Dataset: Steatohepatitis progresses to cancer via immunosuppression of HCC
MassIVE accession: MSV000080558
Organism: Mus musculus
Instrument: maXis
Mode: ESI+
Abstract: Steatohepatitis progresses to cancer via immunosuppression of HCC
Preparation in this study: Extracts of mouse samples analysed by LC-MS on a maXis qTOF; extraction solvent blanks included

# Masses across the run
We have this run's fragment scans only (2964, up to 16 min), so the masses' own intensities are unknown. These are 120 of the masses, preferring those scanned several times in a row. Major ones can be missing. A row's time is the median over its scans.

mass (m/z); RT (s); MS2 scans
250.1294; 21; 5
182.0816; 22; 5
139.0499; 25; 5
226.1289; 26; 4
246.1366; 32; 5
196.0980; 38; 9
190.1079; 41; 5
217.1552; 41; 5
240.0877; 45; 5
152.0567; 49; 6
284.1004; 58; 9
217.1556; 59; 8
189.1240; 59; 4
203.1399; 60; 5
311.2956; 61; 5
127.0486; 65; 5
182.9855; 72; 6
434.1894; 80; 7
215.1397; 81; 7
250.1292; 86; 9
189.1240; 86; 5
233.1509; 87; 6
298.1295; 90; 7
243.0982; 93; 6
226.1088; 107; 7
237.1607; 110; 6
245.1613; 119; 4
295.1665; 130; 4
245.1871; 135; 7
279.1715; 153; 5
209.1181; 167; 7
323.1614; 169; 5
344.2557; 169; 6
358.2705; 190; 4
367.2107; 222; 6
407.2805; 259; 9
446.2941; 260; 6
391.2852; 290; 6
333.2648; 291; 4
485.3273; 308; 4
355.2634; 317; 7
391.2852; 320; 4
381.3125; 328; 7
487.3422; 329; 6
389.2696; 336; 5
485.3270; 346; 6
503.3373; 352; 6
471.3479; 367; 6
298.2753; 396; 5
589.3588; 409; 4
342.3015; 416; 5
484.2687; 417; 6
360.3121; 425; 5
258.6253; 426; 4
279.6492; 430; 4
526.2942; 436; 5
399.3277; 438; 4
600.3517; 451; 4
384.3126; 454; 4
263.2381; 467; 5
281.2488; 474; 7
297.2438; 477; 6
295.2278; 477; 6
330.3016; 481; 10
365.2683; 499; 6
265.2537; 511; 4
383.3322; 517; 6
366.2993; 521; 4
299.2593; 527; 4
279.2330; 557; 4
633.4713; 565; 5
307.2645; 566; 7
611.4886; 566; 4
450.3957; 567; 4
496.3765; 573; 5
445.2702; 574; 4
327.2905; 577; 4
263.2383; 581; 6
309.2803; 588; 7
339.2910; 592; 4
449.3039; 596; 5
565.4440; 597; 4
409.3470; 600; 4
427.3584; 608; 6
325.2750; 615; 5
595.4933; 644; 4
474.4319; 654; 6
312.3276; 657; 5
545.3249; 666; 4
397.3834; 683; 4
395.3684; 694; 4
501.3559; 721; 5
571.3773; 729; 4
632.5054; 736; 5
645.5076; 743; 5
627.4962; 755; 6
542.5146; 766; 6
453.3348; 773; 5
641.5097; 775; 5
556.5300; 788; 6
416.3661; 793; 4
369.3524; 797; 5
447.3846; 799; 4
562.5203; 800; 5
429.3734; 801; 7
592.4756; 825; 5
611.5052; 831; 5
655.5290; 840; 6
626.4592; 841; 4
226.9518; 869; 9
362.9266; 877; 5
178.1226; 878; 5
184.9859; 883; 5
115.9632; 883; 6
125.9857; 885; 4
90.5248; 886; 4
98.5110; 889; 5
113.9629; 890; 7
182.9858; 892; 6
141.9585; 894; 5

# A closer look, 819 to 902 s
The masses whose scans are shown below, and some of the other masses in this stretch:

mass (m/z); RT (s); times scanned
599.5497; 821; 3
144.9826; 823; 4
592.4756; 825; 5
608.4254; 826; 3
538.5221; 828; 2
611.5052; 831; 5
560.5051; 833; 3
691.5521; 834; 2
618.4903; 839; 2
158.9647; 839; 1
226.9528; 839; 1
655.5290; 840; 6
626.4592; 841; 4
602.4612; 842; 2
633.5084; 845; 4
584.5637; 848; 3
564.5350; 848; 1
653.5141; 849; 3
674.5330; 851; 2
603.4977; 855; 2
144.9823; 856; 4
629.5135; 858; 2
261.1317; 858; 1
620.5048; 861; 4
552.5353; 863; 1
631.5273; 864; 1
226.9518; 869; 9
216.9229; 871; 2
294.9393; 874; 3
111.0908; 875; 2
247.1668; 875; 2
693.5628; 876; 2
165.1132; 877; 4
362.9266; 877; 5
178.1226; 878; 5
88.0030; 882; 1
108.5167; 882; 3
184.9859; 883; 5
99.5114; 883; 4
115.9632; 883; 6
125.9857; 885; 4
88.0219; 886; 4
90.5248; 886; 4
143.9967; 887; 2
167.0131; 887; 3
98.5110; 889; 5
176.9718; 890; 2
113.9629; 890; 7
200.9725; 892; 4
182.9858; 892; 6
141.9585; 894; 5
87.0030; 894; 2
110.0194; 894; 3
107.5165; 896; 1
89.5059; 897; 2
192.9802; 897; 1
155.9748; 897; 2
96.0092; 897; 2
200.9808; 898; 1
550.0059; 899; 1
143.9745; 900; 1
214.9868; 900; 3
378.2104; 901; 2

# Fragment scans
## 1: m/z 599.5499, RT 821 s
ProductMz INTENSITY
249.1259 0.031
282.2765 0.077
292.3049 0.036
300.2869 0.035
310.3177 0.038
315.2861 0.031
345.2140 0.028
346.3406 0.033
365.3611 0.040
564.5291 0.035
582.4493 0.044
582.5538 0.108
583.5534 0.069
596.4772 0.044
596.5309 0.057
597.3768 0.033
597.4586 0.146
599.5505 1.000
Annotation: Best ion formula, uncertain: C37H72N2NaO2+. Another ion of the same compound would help confirm this.

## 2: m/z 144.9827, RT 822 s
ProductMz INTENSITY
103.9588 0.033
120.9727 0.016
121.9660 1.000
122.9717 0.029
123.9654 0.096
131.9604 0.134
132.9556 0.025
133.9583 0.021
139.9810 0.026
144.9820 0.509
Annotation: Likely inorganic or metal-containing ion. (p = 0.80)

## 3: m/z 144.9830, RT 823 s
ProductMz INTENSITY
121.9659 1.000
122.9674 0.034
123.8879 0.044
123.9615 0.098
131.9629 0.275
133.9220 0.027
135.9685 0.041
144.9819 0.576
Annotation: Likely inorganic or metal-containing ion. (p = 0.80)

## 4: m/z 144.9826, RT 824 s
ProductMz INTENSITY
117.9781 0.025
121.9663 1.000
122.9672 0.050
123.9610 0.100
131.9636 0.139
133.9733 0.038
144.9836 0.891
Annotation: Likely inorganic or metal-containing ion. (p = 0.80)

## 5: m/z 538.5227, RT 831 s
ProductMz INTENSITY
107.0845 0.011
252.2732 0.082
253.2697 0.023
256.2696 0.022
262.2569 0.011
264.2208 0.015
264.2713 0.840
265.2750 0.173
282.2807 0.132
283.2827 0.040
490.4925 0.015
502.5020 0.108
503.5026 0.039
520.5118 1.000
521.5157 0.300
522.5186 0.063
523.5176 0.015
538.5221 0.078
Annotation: The ion is C34H68NO3+. This scan alone may not settle the call.

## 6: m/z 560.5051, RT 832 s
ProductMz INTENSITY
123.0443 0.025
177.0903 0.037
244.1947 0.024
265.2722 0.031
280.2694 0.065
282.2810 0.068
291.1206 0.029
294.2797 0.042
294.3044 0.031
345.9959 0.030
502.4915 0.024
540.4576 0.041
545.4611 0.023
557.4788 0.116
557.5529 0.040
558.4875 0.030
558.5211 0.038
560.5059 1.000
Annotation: Best ion formula, uncertain: C36H66NO3+.

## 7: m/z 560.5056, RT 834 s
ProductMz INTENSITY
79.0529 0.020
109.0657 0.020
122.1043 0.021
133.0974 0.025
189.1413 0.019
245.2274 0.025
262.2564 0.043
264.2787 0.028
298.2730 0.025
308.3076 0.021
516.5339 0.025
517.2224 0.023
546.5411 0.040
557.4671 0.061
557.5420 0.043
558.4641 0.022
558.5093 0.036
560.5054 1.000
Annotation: Best ion formula, uncertain: C36H66NO3+.

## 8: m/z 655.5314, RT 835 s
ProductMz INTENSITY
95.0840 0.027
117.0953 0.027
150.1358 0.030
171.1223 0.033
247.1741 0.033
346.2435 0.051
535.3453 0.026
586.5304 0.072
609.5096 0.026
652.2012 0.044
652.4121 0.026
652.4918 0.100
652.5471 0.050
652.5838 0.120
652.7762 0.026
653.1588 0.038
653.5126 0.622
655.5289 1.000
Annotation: Best ion formula, uncertain: C42H71O5+. This scan alone may not settle the call.

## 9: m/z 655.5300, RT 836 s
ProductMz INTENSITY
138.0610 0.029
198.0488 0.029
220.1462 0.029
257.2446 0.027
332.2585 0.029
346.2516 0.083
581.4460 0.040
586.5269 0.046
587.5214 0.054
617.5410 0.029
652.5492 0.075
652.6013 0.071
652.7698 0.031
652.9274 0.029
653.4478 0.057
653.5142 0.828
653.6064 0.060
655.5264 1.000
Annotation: Best ion formula, uncertain: C42H71O5+. This scan alone may not settle the call.

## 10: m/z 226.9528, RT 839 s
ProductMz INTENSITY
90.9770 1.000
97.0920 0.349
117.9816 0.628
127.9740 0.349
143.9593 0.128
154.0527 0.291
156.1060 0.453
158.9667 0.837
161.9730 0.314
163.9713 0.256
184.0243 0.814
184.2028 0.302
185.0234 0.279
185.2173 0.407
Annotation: Likely salt cluster ion. This scan alone may not settle the call. (p = 0.78)

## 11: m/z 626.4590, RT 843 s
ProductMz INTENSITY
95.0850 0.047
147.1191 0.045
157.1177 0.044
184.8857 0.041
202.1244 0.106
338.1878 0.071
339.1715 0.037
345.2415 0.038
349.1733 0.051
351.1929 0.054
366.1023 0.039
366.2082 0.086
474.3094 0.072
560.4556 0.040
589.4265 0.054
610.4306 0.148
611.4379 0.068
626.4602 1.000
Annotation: By mass alone: 95.0850 C7H11+. No formula scored well. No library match.

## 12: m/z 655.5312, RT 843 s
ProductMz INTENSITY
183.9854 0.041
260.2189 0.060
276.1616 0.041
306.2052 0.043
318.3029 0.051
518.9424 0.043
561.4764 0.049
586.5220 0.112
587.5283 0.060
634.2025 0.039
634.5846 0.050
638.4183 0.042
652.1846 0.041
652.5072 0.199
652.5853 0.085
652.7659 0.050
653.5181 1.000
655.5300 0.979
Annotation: Best ion formula, uncertain: C40H72NaO5+. This scan alone may not settle the call.

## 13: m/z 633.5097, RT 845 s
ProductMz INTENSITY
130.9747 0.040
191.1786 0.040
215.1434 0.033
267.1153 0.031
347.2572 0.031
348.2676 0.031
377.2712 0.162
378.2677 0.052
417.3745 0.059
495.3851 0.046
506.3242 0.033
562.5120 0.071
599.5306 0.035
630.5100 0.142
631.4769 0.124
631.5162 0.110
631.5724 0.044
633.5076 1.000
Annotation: Best ion formula, uncertain: C39H69O6+.

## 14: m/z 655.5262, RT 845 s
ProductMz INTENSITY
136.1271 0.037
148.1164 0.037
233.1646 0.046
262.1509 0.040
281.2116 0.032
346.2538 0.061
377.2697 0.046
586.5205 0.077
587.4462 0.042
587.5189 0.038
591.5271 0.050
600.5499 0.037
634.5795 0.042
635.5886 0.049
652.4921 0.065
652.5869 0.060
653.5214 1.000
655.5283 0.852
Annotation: Best ion formula, uncertain: C40H72NaO5+. This scan alone may not settle the call.

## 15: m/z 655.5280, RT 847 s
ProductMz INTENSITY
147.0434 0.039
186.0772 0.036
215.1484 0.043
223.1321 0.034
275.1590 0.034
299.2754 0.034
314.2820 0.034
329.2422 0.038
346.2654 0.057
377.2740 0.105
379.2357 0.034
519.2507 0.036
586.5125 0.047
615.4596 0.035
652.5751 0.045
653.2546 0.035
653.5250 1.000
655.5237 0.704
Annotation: Best ion formula, uncertain: C40H72NaO5+. This scan alone may not settle the call. Some main peaks are unassigned, so the spectrum may be mixed.

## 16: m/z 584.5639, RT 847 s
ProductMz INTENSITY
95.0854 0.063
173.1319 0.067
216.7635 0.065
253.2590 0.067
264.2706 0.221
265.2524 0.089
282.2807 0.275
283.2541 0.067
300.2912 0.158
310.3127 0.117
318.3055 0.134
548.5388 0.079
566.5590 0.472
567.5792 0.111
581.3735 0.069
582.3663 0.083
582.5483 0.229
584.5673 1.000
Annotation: By mass alone: 173.1319 C13H17+, 95.0854 C7H11+. No formula scored well. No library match.

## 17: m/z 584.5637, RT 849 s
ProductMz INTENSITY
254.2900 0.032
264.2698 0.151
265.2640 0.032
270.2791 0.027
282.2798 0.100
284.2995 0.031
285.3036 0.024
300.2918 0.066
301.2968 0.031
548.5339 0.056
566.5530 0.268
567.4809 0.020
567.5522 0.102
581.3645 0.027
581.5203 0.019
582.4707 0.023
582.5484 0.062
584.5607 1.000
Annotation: Likely formula C36H73NO4 ([M+H]+, ion C36H74NO4+). (p = 0.94).
Assigned peaks:
m/z 584.5607 precursor
m/z 566.5530 C36H72NO3+ (loss of H2O)
m/z 282.2798 C18H36NO+
m/z 270.2791 C17H36NO+
m/z 264.2698 C18H34N+

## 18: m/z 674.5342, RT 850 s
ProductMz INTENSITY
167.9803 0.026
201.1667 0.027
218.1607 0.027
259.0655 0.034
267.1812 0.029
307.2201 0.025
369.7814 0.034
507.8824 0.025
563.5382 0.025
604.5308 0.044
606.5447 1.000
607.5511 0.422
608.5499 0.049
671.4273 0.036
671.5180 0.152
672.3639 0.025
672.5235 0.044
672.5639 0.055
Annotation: Likely inorganic or metal-containing ion. (p = 0.80)

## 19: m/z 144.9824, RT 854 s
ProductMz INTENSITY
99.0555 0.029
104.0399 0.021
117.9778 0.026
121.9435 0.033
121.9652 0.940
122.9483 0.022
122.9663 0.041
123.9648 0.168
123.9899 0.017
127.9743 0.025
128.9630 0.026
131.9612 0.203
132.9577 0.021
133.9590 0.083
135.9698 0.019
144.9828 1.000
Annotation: Likely inorganic or metal-containing ion. (p = 0.80)

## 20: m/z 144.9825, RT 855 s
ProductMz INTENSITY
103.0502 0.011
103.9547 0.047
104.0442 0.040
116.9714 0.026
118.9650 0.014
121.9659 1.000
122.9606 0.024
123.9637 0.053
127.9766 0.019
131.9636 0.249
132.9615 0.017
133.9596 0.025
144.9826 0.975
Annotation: Likely inorganic or metal-containing ion. (p = 0.80)

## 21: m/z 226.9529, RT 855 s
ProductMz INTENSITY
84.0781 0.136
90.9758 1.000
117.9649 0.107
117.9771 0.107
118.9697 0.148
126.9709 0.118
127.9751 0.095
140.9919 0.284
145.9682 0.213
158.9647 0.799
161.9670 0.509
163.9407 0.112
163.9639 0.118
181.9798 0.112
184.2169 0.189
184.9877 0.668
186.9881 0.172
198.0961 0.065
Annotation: Likely salt cluster ion. (p = 0.80)

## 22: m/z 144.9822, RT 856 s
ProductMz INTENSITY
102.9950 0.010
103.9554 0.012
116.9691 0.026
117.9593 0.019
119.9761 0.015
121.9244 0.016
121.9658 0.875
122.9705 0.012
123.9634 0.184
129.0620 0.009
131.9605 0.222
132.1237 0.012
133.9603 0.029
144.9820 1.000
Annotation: Likely inorganic or metal-containing ion. (p = 0.80)

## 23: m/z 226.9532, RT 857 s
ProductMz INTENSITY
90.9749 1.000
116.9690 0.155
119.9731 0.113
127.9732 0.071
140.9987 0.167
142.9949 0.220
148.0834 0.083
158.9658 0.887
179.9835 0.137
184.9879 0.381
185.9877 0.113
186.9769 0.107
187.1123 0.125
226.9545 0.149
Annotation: Likely salt cluster ion. (p = 0.80)

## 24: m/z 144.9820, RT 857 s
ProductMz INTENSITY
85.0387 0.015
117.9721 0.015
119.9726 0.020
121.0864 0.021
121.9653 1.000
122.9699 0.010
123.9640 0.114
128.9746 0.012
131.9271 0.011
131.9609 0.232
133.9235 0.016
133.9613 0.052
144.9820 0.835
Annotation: Likely inorganic or metal-containing ion. (p = 0.80)

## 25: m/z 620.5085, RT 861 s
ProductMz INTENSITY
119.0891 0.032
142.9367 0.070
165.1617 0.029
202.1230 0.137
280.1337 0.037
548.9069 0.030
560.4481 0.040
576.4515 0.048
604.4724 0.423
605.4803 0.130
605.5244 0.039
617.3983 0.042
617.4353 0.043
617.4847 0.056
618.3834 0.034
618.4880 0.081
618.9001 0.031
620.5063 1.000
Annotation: Ranked ion formulas (unconfirmed): C41H66NO3+, score 0.09. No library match.

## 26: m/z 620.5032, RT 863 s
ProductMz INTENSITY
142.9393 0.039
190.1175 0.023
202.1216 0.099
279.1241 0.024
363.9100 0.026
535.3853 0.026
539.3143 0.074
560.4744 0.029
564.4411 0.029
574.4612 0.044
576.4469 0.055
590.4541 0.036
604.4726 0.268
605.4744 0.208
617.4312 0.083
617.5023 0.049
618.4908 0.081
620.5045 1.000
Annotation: Best ion formula, uncertain: C34H71NO6P+.

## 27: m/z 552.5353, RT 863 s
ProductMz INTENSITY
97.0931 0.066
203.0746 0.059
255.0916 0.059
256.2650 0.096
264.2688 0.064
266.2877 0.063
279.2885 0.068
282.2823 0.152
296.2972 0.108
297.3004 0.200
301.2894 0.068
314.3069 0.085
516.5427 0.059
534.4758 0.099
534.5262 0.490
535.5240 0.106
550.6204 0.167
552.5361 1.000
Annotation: The ion is C35H70NO3+.

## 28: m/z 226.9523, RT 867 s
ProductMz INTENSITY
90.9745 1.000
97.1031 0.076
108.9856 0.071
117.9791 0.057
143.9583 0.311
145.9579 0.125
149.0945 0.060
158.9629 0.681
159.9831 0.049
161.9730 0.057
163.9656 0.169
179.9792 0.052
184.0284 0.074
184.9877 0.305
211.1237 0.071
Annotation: Likely salt cluster ion. (p = 0.80)

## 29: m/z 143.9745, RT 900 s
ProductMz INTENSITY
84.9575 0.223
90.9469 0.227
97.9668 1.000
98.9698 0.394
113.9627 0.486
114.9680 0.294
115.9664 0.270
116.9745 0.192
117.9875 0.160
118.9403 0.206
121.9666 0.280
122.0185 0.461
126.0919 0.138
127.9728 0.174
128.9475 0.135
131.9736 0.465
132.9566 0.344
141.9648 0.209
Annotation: Likely inorganic or metal-containing ion. (p = 0.65)

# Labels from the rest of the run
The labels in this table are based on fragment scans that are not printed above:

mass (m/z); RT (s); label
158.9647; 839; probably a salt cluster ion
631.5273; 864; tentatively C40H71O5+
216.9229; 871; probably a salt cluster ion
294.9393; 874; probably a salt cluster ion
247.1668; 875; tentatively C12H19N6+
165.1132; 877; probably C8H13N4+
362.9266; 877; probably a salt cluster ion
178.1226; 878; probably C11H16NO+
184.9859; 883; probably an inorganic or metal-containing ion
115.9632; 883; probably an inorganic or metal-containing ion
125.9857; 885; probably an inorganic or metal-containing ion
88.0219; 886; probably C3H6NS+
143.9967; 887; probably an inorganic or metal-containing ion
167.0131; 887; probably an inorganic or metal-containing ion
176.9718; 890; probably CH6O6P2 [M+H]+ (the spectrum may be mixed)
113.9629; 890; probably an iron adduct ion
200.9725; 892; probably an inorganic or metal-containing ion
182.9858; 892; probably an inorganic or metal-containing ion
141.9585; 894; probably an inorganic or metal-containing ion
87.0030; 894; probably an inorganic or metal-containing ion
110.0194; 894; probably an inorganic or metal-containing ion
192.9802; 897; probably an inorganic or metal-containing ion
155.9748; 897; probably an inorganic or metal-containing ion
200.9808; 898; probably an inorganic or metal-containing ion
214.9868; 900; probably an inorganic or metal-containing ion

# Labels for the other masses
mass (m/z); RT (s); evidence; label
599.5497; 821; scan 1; tentatively C37H72N2NaO2+
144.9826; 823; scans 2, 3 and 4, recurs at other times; probably an inorganic or metal-containing ion (perhaps background, or a peak's tail)
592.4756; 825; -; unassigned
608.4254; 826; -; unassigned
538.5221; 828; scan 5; probably C34H68NO3+
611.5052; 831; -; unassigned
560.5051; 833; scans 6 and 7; tentatively C36H66NO3+
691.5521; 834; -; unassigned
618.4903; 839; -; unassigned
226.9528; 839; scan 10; probably a salt cluster ion
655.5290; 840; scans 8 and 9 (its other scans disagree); tentatively C42H71O5+
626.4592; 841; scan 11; unassigned
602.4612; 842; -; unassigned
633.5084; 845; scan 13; tentatively C39H69O6+
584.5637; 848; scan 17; probably C36H73NO4 [M+H]+
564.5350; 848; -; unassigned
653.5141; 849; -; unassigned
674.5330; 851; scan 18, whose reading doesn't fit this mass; unassigned
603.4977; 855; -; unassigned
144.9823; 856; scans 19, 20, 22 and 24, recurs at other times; probably an inorganic or metal-containing ion (perhaps background, or a peak's tail)
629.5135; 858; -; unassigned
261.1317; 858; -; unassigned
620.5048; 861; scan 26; tentatively C34H71NO6P+
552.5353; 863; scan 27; probably C35H70NO3+
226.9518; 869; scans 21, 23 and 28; probably a salt cluster ion
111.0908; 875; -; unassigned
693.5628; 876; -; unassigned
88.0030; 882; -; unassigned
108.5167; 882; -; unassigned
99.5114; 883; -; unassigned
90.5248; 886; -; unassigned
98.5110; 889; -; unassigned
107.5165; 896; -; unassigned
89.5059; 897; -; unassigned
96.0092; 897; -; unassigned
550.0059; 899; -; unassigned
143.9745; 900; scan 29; probably an inorganic or metal-containing ion
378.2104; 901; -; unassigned